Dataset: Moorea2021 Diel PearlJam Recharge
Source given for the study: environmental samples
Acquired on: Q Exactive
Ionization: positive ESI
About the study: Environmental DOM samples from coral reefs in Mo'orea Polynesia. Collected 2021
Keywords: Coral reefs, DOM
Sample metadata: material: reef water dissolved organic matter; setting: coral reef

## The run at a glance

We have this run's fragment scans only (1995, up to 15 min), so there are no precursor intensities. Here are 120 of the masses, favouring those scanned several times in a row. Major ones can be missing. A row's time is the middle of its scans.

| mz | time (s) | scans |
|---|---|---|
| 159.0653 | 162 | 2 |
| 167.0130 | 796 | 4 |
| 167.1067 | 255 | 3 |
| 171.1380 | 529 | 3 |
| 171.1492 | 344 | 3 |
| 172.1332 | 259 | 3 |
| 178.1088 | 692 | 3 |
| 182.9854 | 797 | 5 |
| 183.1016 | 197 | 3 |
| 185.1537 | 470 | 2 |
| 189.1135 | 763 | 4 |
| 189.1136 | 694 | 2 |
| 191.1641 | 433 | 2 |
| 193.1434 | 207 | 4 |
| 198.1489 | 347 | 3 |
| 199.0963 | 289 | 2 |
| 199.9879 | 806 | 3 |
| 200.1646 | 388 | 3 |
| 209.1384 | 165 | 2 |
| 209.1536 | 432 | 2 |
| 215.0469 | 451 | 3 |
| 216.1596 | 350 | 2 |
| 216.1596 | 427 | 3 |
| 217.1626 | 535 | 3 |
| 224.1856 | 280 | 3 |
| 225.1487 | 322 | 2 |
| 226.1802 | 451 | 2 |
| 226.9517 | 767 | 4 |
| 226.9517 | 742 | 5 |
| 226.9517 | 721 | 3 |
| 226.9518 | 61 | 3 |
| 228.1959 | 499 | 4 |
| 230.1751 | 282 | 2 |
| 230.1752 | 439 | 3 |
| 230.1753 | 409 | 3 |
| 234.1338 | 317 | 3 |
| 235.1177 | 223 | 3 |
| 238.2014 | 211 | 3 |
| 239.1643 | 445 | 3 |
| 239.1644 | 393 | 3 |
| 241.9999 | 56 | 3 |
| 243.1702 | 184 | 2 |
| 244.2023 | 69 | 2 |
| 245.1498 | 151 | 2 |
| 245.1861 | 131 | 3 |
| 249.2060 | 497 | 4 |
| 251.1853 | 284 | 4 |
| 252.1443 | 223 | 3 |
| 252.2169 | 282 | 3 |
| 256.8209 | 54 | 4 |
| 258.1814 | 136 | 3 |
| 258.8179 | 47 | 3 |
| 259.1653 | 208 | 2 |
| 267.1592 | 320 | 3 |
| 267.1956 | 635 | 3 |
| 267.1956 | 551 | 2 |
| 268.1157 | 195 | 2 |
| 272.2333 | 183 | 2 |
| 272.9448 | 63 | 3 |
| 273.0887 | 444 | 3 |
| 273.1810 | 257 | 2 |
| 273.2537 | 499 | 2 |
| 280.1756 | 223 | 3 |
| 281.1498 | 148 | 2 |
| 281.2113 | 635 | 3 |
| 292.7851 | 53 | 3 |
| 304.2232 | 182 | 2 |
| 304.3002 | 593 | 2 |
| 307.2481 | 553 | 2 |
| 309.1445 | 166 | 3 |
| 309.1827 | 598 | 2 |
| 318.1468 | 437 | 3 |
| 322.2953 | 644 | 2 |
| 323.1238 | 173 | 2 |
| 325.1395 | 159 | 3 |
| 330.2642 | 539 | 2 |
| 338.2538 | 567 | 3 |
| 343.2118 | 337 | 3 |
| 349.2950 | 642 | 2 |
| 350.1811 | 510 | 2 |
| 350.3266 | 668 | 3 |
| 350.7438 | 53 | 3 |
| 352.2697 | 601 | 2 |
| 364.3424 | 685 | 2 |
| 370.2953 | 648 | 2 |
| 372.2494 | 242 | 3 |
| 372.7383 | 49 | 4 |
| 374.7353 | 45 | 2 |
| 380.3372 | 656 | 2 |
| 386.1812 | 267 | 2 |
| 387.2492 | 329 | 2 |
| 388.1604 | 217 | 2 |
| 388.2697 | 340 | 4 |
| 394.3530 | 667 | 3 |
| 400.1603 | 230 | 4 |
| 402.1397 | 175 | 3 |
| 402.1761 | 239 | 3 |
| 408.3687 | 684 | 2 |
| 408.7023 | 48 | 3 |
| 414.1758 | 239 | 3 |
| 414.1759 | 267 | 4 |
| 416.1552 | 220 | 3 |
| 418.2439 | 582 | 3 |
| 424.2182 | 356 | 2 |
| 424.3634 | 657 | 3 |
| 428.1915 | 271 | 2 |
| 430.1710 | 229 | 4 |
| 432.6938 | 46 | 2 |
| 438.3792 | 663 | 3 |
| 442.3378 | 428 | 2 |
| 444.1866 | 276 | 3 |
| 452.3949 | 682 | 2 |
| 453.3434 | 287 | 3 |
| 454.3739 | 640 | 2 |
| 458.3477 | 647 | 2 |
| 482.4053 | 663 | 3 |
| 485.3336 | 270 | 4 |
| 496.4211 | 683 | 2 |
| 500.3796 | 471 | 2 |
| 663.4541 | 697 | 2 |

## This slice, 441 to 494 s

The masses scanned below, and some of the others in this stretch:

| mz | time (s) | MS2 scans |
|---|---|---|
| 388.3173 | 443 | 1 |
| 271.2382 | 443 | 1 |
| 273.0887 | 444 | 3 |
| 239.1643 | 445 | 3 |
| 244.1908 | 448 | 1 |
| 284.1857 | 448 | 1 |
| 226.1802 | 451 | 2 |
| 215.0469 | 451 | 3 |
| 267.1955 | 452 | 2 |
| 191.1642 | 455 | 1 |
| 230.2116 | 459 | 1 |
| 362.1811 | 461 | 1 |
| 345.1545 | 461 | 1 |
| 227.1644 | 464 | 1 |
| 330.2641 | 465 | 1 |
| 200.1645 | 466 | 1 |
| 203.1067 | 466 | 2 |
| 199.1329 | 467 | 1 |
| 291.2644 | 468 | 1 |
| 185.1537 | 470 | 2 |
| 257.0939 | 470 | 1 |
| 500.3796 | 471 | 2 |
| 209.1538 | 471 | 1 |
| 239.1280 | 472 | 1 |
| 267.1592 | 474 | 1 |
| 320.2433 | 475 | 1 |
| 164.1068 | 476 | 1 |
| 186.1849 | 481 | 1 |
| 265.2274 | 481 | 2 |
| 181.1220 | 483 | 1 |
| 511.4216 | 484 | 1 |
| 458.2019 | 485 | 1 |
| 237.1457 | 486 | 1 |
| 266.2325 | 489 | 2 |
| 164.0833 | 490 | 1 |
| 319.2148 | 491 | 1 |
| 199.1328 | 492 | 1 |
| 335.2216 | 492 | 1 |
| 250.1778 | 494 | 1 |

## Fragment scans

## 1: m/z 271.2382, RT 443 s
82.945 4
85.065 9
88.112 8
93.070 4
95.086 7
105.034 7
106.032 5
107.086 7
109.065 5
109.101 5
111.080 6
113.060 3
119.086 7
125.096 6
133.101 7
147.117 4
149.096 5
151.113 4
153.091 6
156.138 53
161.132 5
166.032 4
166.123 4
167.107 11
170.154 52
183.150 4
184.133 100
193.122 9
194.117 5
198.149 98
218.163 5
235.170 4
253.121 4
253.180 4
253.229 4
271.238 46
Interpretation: Likely formula C15H30N2O2 ([M+H]+, ion C15H31N2O2+). (p = 0.97).
Peaks:
  85.065 C5H9O+
  88.112 C5H14N+
  93.070 C7H9+
  95.086 C7H11+
  105.034 C7H5O+
  107.086 C8H11+
  109.065 C7H9O+
  109.101 C8H13+
  111.080 C7H11O+
  119.086 C9H11+
  125.096 C8H13O+
  133.101 C10H13+
  149.096 C10H13O+
  156.138 C9H18NO+
  161.132 C12H17+
  170.154 C10H20NO+
  184.133 C10H18NO2+ (loss of C5H13N)
  198.149 C11H20NO2+ (loss of C4H11N)
  271.238 C15H31N2O2+ (precursor)

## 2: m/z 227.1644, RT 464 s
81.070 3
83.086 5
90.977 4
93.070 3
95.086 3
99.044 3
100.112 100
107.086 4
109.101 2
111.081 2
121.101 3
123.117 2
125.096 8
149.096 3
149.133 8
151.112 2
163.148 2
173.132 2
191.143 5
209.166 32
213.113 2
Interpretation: Likely formula C13H22O3 ([M+H]+, ion C13H23O3+). Some main peaks are unassigned, so the spectrum may be mixed.

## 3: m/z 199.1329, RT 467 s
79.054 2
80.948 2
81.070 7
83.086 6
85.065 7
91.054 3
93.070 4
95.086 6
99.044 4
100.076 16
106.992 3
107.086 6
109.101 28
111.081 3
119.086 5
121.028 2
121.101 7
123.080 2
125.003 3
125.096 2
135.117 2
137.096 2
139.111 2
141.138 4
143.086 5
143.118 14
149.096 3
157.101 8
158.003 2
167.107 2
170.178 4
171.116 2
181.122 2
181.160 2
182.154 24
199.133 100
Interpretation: Likely formula C11H18O3 ([M+H]+, ion C11H19O3+). (p = 0.90).
Peaks:
  79.054 C6H7+
  81.070 C6H9+
  83.086 C6H11+
  85.065 C5H9O+
  91.054 C7H7+
  93.070 C7H9+
  95.086 C7H11+
  99.044 C5H7O2+
  107.086 C8H11+ (loss of C3H8O3)
  109.101 C8H13+ (loss of C3H6O3)
  111.081 C7H11O+ (loss of C4H8O2)
  119.086 C9H11+
  121.101 C9H13+ (loss of C2H6O3)
  123.080 C8H11O+ (loss of C3H8O2)
  125.096 C8H13O+ (loss of C3H6O2)
  135.117 C10H15+ (loss of CH2O2 + H2O)
  137.096 C9H13O+ (loss of C2H6O2)
  139.111 C9H15O+ (loss of C2H4O2)
  149.096 C10H13O+
  167.107 C10H15O2+ (loss of CH4O)
  181.122 C11H17O2+ (loss of H2O)
  199.133 C11H19O3+ (precursor)

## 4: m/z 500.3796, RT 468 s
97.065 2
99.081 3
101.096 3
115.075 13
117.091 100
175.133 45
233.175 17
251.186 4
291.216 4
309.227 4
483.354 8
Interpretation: [M+NH4]+ of C24H50O9, probably PPG (8), CC(O)COC(C)COC(C)COC(C)COC(C)COC(C)COC(C)COC(C)CO. (p = 0.77).
Peaks:
  115.075 C6H11O2+
  117.091 C6H13O2+
  175.133 C9H19O3+
  233.175 C12H25O4+
  309.227 C15H33O6+
  483.354 C24H51O9+ (loss of NH3)
Chance of each structure for C24H50O9 [M+NH4]+:
  PPG (8), CC(O)COC(C)COC(C)COC(C)COC(C)COC(C)COC(C)COC(C)CO: 77%
  OCCCOCCCOCCCOCCCOCCCOCCCOCCCOCCCO: 5%
  CC(O)COC(C)COC(C)COC(C)COCC(C)OCC(C)OCC(C)OCC(C)O: 4%
  not listed: 14%

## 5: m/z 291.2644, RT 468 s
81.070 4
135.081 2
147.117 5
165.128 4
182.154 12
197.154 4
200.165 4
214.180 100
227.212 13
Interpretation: Tentative formulas, best first: C15H35N2O3+, score 0.14. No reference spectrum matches.

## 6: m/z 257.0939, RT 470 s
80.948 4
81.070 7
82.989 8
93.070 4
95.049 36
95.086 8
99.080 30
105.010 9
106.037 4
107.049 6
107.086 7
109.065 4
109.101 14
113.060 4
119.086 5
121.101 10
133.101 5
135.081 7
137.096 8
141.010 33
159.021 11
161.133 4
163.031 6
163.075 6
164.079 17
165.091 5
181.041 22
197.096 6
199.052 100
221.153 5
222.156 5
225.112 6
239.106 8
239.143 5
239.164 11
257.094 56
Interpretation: Small ions: 165.091 C10H13O2+, 137.096 C9H13O+, 135.081 C9H11O+, 121.101 C9H13+, 119.086 C9H11+, 109.101 C8H13+, 107.086 C8H11+, 107.049 C7H7O+, 99.080 C6H11O+, 95.086 C7H11+, 95.049 C6H7O+, 81.070 C6H9+. Tentative formulas, best first: C12H18O4P+, score 0.49; C14H18KO2+, score 0.09. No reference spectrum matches.

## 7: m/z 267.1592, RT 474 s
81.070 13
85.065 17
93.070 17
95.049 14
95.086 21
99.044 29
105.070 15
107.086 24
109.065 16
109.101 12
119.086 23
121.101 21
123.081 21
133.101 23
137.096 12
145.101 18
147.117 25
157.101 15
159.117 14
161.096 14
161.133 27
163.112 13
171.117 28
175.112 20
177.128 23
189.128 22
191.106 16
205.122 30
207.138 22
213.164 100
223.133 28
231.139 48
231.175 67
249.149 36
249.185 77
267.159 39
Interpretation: The ion is C15H23O4+. (p = 1.00).
Peaks:
  81.070 C6H9+
  85.065 C5H9O+
  93.070 C7H9+
  95.049 C6H7O+
  95.086 C7H11+
  99.044 C5H7O2+
  105.070 C8H9+
  107.086 C8H11+
  109.065 C7H9O+
  109.101 C8H13+
  119.086 C9H11+
  121.101 C9H13+
  123.081 C8H11O+
  133.101 C10H13+
  137.096 C9H13O+
  145.101 C11H13+
  147.117 C11H15+
  157.101 C12H13+
  159.117 C12H15+
  161.096 C11H13O+
  161.133 C12H17+
  163.112 C11H15O+
  171.117 C13H15+
  175.112 C12H15O+ (loss of C3H8O3)
  177.128 C12H17O+ (loss of C3H6O3)
  189.128 C13H17O+ (loss of C2H6O3)
  191.106 C12H15O2+ (loss of C3H8O2)
  205.122 C13H17O2+ (loss of C2H6O2)
  207.138 C13H19O2+ (loss of C2H4O2)
  223.133 C13H19O3+ (loss of C2H4O)
  231.139 C15H19O2+ (loss of 2 H2O)
  249.149 C15H21O3+ (loss of H2O)
  267.159 C15H23O4+ (precursor)

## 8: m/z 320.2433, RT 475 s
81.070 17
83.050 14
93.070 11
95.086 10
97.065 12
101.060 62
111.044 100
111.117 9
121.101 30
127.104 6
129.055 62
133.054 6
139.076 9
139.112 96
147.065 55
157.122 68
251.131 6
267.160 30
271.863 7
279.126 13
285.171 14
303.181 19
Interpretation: Best ion formula, uncertain: C16H34NO5+. (p = 0.53).
Peaks:
  81.070 C6H9+
  83.050 C5H7O+
  93.070 C7H9+
  95.086 C7H11+
  97.065 C6H9O+
  101.060 C5H9O2+
  111.044 C6H7O2+
  111.117 C8H15+
  121.101 C9H13+
  129.055 C6H9O3+
  139.076 C8H11O2+
  139.112 C9H15O+
  147.065 C6H11O4+
  157.122 C9H17O2+

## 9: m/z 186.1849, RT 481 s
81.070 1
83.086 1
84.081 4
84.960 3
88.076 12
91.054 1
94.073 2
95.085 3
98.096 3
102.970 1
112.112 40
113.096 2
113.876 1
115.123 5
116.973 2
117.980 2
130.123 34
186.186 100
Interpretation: Likely formula C11H23NO ([M+H]+, ion C11H24NO+). (p = 0.85).
Peaks:
  84.081 C5H10N+
  88.076 C4H10NO+ (loss of C7H14)
  95.085 C7H11+
  98.096 C6H12N+ (loss of C5H12O)
  112.112 C7H14N+ (loss of C4H10O)
  130.123 C7H16NO+ (loss of C4H8)
  186.186 C11H24NO+ (precursor)

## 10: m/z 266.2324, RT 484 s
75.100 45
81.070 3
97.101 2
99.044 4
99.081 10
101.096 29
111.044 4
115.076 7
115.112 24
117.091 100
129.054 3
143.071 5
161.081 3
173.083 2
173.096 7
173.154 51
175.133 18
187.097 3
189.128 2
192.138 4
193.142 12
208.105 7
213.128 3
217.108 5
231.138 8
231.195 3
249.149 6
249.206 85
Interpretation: Tentatively Tri(propylene glycol) butyl ether, CCCCOCC(C)OCC(C)OCC(C)O or a related isomer (C13H28O4, [M+NH4]+). (p = 0.55).
Peaks:
  99.081 C6H11O+
  101.096 C6H13O+
  115.076 C6H11O2+
  115.112 C7H15O+
  117.091 C6H13O2+
  173.154 C10H21O2+
  249.206 C13H29O4+ (loss of NH3)

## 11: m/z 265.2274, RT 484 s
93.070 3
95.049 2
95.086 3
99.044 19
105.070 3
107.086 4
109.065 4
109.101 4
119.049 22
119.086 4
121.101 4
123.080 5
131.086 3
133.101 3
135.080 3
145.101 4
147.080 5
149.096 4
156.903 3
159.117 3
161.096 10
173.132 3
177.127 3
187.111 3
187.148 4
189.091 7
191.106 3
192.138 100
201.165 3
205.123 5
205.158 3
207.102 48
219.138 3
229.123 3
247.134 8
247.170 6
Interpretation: Best ion formula, uncertain: C16H29N2O+. The call may need more than this one scan. (p = 0.52).
Peaks:
  107.086 C8H11+
  119.049 C8H7O+
  121.101 C9H13+
  123.080 C8H11O+
  145.101 C11H13+
  149.096 C10H13O+
  192.138 C12H18NO+ (loss of C4H11N)

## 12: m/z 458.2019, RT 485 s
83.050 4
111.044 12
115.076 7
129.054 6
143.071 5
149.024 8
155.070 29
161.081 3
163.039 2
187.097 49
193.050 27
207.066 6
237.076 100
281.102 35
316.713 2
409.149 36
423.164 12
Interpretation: Likely formula C21H28O10 ([M+NH4]+, ion C21H32NO10+). (p = 0.87).
Peaks:
  111.044 C6H7O2+
  115.076 C6H11O2+
  129.054 C6H9O3+
  143.071 C7H11O3+
  149.024 C8H5O3+
  155.070 C8H11O3+
  187.097 C9H15O4+
  193.050 C10H9O4+
  207.066 C11H11O4+
  237.076 C12H13O5+
  281.102 C14H17O6+
  409.149 C20H25O9+
  423.164 C21H27O9+ (loss of H2O + NH3)

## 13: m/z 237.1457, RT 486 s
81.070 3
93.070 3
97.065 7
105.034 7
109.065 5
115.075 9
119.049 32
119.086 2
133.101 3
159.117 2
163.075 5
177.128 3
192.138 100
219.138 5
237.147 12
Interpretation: Small ions: 115.075 C6H11O2+, 97.065 C6H9O+. No confident formula. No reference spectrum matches.

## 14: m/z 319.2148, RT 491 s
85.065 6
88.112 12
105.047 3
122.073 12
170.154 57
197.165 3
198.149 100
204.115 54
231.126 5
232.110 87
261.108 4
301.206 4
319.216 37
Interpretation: Small ions: 170.154 C10H20NO+, 88.112 C5H14N+, 85.065 C5H9O+. Tentative formulas, best first: C16H32ClN2O2+, score 0.12. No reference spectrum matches.

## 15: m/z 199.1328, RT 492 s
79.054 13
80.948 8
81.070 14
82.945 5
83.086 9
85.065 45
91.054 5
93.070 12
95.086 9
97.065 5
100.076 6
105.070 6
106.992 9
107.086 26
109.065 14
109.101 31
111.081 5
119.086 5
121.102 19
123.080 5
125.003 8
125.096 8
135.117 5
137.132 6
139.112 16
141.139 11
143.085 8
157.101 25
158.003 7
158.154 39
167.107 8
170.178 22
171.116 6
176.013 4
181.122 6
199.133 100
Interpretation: Likely formula C11H18O3 ([M+H]+, ion C11H19O3+). (p = 0.86).
Peaks:
  79.054 C6H7+
  81.070 C6H9+
  83.086 C6H11+
  85.065 C5H9O+
  91.054 C7H7+
  93.070 C7H9+
  95.086 C7H11+
  97.065 C6H9O+
  105.070 C8H9+
  107.086 C8H11+ (loss of C3H8O3)
  109.065 C7H9O+ (loss of C4H10O2)
  109.101 C8H13+ (loss of C3H6O3)
  111.081 C7H11O+ (loss of C4H8O2)
  119.086 C9H11+
  121.102 C9H13+ (loss of C2H6O3)
  123.080 C8H11O+ (loss of C3H8O2)
  125.096 C8H13O+ (loss of C3H6O2)
  135.117 C10H15+ (loss of CH2O2 + H2O)
  137.132 C10H17+ (loss of CH2O3)
  139.112 C9H15O+ (loss of C2H4O2)
  167.107 C10H15O2+ (loss of CH4O)
  181.122 C11H17O2+ (loss of H2O)
  199.133 C11H19O3+ (precursor)

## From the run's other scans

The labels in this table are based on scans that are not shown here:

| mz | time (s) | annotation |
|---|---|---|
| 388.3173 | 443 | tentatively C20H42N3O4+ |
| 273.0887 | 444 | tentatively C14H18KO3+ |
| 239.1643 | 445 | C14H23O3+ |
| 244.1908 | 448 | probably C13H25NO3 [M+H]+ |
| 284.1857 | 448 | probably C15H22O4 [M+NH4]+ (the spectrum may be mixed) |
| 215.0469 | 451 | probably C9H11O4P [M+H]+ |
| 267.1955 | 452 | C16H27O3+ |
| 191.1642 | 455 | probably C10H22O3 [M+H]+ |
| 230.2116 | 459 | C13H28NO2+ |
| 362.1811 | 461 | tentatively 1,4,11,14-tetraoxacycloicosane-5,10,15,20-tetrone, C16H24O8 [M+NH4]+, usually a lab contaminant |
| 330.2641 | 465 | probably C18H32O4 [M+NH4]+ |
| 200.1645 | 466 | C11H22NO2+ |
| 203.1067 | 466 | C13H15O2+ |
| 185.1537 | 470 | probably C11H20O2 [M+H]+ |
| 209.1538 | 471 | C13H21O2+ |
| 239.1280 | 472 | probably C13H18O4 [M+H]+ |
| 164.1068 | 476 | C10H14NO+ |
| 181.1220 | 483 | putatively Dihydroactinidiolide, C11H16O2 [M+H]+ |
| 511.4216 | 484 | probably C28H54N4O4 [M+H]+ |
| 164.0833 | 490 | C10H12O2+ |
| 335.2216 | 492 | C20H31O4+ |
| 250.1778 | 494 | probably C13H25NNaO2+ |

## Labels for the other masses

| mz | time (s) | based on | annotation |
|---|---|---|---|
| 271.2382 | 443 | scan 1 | probably C15H30N2O2 [M+H]+ |
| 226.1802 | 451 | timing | probably [M+H-H2O]+ of the molecule that gives 244.1908 (C13H25NO3) |
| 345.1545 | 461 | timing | probably [M+H]+ of the molecule that gives 362.1811 (C16H24O8), usually a lab contaminant |
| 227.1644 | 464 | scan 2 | probably C13H22O3 [M+H]+ (the spectrum may be mixed) |
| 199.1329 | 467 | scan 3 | probably C11H18O3 [M+H]+ |
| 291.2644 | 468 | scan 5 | unlabelled |
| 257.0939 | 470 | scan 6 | unlabelled |
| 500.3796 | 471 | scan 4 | likely PPG (8), C24H50O9 [M+NH4]+, usually a lab contaminant |
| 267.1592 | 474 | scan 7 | C15H23O4+ |
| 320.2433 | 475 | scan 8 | tentatively C16H34NO5+ |
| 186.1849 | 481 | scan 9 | probably C11H23NO [M+H]+ |
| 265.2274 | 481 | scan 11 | tentatively C16H29N2O+ |
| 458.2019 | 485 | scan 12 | probably C21H28O10 [M+NH4]+ |
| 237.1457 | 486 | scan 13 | unlabelled |
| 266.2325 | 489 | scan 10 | tentatively Tri(propylene glycol) butyl ether or an isomer, C13H28O4 [M+NH4]+, usually a lab contaminant |
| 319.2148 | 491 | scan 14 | unlabelled |
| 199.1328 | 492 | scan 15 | probably C11H18O3 [M+H]+ |

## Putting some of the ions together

- At 448 s, 2 masses probably come from one molecule, C13H25NO3: 244.1908 [M+H]+ and 226.1802 [M+H-H2O]+.
- At 461 s, 2 masses probably come from one molecule, tentatively 1,4,11,14-tetraoxacycloicosane-5,10,15,20-tetrone (C16H24O8), usually a lab contaminant: 362.1811 [M+NH4]+ and 345.1545 [M+H]+.